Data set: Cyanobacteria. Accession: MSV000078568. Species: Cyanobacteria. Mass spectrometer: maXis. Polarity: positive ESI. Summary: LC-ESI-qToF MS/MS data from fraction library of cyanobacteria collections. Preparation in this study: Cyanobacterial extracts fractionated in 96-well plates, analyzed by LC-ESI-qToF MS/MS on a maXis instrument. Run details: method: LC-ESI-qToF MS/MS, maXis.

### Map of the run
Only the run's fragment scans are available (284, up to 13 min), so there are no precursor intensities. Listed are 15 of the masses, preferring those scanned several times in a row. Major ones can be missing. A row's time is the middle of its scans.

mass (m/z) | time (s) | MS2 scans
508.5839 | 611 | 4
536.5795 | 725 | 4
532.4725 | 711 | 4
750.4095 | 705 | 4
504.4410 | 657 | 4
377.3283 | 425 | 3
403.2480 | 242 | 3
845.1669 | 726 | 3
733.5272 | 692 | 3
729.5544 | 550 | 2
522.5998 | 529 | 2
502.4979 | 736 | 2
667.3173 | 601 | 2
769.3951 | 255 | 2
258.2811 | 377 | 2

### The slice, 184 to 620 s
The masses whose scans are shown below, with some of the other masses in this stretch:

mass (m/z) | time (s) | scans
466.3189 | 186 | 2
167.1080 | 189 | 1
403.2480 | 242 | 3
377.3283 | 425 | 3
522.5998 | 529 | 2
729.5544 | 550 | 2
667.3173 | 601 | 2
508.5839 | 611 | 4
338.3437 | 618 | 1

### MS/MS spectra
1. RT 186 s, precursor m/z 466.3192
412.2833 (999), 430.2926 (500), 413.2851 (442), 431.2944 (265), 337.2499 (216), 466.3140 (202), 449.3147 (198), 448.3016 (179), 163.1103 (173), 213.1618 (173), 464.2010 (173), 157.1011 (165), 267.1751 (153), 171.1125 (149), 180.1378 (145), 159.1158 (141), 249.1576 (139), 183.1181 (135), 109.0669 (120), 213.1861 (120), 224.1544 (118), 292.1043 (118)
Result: The ion is C26H44NO6+. (p = 0.95) Class: Steroids and steroid derivatives.

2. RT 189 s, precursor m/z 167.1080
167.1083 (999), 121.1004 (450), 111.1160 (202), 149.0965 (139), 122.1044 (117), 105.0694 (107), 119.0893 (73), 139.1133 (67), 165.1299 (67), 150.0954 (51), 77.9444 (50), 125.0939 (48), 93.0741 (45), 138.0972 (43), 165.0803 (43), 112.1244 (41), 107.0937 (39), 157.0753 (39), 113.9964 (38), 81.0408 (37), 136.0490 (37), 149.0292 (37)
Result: Peaks explained: 149.0965 C10H13O+, 121.1004 C9H13+, 111.1160 C8H15+, 105.0694 C8H9+. The ion is C10H15O2+. (p = 0.99).
Possible structures for C10H14O2 [M+H]+ (probability):
Rotundifolone, CC(C)=C1CCC2(C)OC2C1=O, p=12%
Mintlactone, CC1=C2CCC(C)CC2OC1=O, p=10%
Wine lactone, CC1=CC2OC(=O)C(C)C2CC1, p=8%
C=C(C)C1CC(=O)C2(C)OC2C1, p=8%
other, p=62%

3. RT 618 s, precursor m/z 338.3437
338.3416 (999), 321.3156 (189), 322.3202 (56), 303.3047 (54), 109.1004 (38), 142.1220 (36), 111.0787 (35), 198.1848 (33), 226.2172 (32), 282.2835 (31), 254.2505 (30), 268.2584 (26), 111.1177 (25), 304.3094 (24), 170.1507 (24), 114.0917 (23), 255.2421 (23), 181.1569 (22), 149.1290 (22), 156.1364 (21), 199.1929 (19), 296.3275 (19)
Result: Fragment formulas: 321.3156 C22H41O+, 303.3047 C22H39+, 109.1004 C8H13+. Lipid FA 22:1 amide (C22H43NO, [M+H]+); chains and positions are not fixed. (p = 0.92)

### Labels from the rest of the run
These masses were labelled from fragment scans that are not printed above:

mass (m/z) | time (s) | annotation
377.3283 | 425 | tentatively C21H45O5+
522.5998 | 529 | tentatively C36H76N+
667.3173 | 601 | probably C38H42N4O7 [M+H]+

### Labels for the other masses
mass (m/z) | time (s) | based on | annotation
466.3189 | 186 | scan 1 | C26H44NO6+
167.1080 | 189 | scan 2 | C10H15O2+
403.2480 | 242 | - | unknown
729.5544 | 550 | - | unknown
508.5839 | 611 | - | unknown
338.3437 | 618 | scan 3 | FA 22:1 amide, C22H43NO [M+H]+, usually a lab contaminant